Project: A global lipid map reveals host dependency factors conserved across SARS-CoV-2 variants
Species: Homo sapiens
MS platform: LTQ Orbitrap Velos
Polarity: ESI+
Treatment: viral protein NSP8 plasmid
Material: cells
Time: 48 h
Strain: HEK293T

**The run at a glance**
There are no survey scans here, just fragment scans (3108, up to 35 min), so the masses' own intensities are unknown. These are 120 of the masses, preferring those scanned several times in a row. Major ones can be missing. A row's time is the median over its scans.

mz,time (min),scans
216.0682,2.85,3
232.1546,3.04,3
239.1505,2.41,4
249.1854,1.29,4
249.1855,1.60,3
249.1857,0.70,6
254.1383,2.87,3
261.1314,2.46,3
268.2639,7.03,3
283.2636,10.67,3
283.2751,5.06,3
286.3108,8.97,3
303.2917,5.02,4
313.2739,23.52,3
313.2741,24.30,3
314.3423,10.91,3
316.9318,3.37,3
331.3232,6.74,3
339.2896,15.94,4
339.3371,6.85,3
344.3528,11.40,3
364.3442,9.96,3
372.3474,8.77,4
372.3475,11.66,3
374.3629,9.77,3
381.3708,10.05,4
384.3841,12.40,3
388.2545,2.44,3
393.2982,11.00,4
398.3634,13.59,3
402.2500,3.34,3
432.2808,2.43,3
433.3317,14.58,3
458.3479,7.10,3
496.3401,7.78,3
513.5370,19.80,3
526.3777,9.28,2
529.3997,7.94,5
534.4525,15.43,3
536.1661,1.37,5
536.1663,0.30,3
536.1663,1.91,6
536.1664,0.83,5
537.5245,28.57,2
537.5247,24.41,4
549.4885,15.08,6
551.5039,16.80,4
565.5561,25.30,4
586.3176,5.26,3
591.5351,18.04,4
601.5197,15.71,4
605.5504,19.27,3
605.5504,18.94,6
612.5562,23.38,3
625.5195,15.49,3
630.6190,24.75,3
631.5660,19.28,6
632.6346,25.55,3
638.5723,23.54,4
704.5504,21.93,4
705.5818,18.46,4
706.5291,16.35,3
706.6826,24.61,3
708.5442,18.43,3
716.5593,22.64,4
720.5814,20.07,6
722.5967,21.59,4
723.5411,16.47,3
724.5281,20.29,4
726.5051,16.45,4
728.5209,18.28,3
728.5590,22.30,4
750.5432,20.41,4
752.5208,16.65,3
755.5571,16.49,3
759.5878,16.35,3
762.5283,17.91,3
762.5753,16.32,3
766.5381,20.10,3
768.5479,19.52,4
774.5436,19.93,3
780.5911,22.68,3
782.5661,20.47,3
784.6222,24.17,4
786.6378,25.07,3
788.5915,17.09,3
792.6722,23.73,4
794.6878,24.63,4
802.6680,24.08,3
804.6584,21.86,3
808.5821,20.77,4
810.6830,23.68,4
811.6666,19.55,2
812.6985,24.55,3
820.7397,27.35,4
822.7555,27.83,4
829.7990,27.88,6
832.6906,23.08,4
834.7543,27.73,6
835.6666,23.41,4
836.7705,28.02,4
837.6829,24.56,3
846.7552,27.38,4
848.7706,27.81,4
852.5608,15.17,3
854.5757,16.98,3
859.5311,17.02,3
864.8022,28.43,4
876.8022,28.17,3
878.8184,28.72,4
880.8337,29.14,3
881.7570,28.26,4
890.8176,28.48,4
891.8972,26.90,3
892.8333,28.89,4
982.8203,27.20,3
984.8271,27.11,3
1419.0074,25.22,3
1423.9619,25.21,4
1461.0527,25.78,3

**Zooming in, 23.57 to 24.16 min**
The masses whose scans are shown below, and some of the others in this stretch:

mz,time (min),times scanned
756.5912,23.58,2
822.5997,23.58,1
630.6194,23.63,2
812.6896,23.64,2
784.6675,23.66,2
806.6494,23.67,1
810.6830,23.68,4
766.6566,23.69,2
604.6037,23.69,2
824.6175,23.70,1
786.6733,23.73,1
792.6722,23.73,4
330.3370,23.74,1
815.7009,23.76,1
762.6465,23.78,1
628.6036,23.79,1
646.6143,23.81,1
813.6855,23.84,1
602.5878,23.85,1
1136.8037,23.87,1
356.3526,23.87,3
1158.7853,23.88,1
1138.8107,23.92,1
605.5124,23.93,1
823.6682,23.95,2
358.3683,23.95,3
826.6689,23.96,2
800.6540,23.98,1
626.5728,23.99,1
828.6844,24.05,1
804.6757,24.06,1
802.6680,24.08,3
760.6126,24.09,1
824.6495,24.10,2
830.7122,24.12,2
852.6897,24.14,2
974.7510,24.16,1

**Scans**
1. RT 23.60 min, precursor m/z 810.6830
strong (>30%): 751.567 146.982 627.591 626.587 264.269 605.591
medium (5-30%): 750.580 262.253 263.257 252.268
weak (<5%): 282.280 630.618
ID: HexCer 42:2;O2, C48H91NO8, [M+H]+; hexosylceramide by its class-specific fragments.
Peaks:
  252.268 = C17H34N+
  262.253 = C18H32N+
  264.269 = C18H34N+
  282.280 = C18H36NO+
  627.591 = C39H79O5+ (C9H13NO3 lost)

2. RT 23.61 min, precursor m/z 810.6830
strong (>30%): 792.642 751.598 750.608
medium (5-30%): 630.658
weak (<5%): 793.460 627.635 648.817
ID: Tentative composition C48H92NO8+. This scan alone may not settle the call.

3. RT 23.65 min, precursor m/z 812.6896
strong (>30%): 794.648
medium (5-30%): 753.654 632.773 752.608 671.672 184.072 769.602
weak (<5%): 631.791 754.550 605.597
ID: Tentative composition C48H92NO8+. The selected precursor is its M+2 isotope peak.

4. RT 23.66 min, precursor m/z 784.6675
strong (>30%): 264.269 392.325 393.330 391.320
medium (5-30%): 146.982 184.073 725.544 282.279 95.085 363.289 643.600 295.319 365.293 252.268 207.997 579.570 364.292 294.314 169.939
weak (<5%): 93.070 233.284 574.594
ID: Level 3: HexCer 18:1;O2/22:0 | C46H89NO8 | [M+H]+.
Peaks:
  93.070 = C7H9+
  95.085 = C7H11+
  252.268 = C17H34N+
  264.269 = C18H34N+
  282.279 = C18H36NO+
  363.289 = C23H39O3+
  391.320 = C25H43O3+
  574.594 = C39H76NO+
  579.570 = C38H75O3+

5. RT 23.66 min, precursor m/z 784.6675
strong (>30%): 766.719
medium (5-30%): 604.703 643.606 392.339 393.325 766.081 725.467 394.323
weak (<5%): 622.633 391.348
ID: Tentative composition C46H90NO8+. This scan alone may not settle the call. Some main peaks are unassigned, so the spectrum may be mixed.

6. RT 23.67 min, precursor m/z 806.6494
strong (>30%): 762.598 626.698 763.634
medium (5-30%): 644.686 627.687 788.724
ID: Elutes with scan 4, and the two masses fit one molecule, C46H89NO8, as [M+H]+ there and [M+Na]+ here. That would make the ion C46H89NNaO8+.

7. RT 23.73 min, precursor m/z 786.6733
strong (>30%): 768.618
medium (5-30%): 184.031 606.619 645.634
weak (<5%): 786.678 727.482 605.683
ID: Tentative composition C46H90NO8+. The selected precursor is its M+2 isotope peak.

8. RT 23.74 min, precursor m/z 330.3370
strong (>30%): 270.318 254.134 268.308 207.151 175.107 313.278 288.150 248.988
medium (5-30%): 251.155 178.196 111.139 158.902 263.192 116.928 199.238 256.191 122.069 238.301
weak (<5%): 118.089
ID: Tentative composition C20H44NO2+. Some main peaks are unassigned, so the spectrum may be mixed.

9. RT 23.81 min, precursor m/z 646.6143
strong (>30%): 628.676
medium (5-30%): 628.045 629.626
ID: Composition C42H80NO3+; not identified further. This scan alone may not settle the call. Some main peaks are unassigned, so the spectrum may be mixed.

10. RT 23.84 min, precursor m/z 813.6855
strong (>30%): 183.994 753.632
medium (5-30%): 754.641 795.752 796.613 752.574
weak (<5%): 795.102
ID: Tentative composition C47H94N2O6P+. This scan alone may not settle the call.

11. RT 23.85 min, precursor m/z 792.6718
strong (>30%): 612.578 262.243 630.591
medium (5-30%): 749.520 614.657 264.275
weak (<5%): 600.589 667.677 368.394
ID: Composition C48H90NO7+; not identified further. This scan alone may not settle the call.

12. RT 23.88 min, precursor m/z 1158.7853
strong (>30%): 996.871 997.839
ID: Tentative composition C60H113NNaO18+. This ion alone may not settle the call.

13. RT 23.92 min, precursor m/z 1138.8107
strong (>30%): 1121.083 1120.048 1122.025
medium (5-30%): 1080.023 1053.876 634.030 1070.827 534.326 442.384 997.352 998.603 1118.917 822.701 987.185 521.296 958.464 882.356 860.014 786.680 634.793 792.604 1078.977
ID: Tentative composition C60H114NO18+. The selected precursor is its M+2 isotope peak.

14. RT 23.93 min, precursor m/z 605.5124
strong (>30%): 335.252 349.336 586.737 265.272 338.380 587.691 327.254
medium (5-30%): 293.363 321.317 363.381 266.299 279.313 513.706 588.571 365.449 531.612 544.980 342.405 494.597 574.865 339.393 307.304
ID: Tentative composition C36H70NaO5+. This ion alone may not settle the call.

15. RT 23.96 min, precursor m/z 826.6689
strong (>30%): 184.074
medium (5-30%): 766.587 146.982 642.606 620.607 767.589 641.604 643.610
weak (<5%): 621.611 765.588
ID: Likely formula C48H92NO7P ([M+H]+, ion C48H93NO7P+). Class: Glycerophospholipids.
Peaks:
  184.074 = C5H15NO4P+
  641.604 = C47H77+
  766.587 = C45H83O7P+•

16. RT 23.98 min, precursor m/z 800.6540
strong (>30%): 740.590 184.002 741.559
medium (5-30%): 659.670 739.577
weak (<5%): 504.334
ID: Composition C46H91NO7P+; not identified further. This scan alone may not settle the call.

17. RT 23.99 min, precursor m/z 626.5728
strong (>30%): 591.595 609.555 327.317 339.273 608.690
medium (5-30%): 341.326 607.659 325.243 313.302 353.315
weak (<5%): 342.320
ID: Tentative composition C38H76NO5+. This scan alone may not settle the call. Some main peaks are unassigned, so the spectrum may be mixed.

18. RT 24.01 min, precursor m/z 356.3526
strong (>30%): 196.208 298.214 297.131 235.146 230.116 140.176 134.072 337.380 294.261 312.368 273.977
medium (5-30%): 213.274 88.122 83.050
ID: Tentative composition C22H46NO2+. Some main peaks are unassigned, so the spectrum may be mixed.

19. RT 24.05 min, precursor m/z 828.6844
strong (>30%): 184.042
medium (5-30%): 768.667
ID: Tentative composition C48H95NO7P+. This scan alone may not settle the call. Some main peaks are unassigned, so the spectrum may be mixed.

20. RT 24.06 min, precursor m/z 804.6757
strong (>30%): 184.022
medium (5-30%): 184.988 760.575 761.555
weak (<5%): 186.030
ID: Tentative composition C46H93NO7P+. The selected precursor is its M+2 isotope peak.

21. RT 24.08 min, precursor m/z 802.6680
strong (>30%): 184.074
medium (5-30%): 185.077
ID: Likely formula C46H92NO7P ([M+H]+, ion C46H93NO7P+). Class: Glycerophospholipids.
Peaks:
  184.074 = C5H15NO4P+

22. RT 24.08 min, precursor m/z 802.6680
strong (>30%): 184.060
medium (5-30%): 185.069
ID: Tentative composition C46H93NO7P+. This scan alone may not settle the call.
Peaks:
  184.060 = C8H10NO4+

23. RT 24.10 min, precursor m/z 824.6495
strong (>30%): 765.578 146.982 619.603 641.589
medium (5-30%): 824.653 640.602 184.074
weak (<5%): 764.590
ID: Comes out with scan 21, and together they fit one molecule, C46H92NO7P, as [M+H]+ there and [M+Na]+ here. So this ion is probably C46H92NNaO7P+.
Peaks:
  146.982 = C2H5NaO4P+
  619.603 = C41H79O3+
  641.589 = C43H77O3+
  765.578 = C43H83NaO7P+ (C3H9N lost)
  824.653 = C46H92NNaO7P+ precursor

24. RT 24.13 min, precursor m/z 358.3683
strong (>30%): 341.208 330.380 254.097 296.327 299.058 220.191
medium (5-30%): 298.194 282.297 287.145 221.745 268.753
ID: Tentative composition C22H48NO2+.

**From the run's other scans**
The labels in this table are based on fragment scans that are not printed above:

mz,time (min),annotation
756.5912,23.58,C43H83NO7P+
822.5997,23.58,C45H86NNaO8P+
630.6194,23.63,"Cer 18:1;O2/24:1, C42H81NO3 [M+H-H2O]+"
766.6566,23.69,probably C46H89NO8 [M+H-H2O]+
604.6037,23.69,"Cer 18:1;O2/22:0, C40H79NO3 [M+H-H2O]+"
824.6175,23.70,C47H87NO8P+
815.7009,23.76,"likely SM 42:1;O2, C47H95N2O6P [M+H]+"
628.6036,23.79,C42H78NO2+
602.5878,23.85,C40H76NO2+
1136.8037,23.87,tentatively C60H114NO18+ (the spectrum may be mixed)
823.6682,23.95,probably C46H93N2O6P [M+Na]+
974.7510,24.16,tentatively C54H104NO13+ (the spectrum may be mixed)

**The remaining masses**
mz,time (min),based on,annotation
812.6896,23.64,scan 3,perhaps an isotope peak of C48H92NO8+
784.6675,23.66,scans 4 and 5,"HexCer 18:1;O2/22:0, C46H89NO8 [M+H]+"
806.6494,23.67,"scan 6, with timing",probably [M+Na]+ of the molecule that gives 784.6675 (HexCer 18:1;O2/22:0)
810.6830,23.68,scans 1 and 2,"HexCer 42:2;O2, C48H91NO8 [M+H]+"
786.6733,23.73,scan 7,perhaps an isotope peak of C46H90NO8+
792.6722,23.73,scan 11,probably C48H90NO7+
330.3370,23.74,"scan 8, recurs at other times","tentatively C20H44NO2+ (the spectrum may be mixed) (perhaps background, or a peak's tail)"
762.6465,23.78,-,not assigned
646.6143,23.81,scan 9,probably C42H80NO3+ (the spectrum may be mixed)
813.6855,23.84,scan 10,tentatively C47H94N2O6P+
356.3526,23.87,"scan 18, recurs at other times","tentatively C22H46NO2+ (the spectrum may be mixed) (perhaps background, or a peak's tail)"
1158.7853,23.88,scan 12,tentatively C60H113NNaO18+
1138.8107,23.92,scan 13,perhaps an isotope peak of C60H114NO18+
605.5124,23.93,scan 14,tentatively C36H70NaO5+
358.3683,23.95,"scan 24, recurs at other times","tentatively C22H48NO2+ (perhaps background, or a peak's tail)"
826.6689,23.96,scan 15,probably C48H92NO7P [M+H]+
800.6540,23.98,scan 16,probably C46H91NO7P+
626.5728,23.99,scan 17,tentatively C38H76NO5+ (the spectrum may be mixed)
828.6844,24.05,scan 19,tentatively C48H95NO7P+ (the spectrum may be mixed)
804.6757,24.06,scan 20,perhaps an isotope peak of C46H93NO7P+
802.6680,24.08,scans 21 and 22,probably C46H92NO7P [M+H]+
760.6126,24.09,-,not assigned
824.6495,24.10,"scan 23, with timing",probably [M+Na]+ of the molecule that gives 802.6680 (C46H92NO7P)
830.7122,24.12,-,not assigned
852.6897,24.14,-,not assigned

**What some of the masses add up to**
- At 23.66 min, 2 masses probably come from one molecule, HexCer 18:1;O2/22:0 (C46H89NO8): 784.6675 [M+H]+ and 806.6494 [M+Na]+.
- At 24.08 min, 2 masses probably come from one molecule, C46H92NO7P: 802.6680 [M+H]+ and 824.6495 [M+Na]+.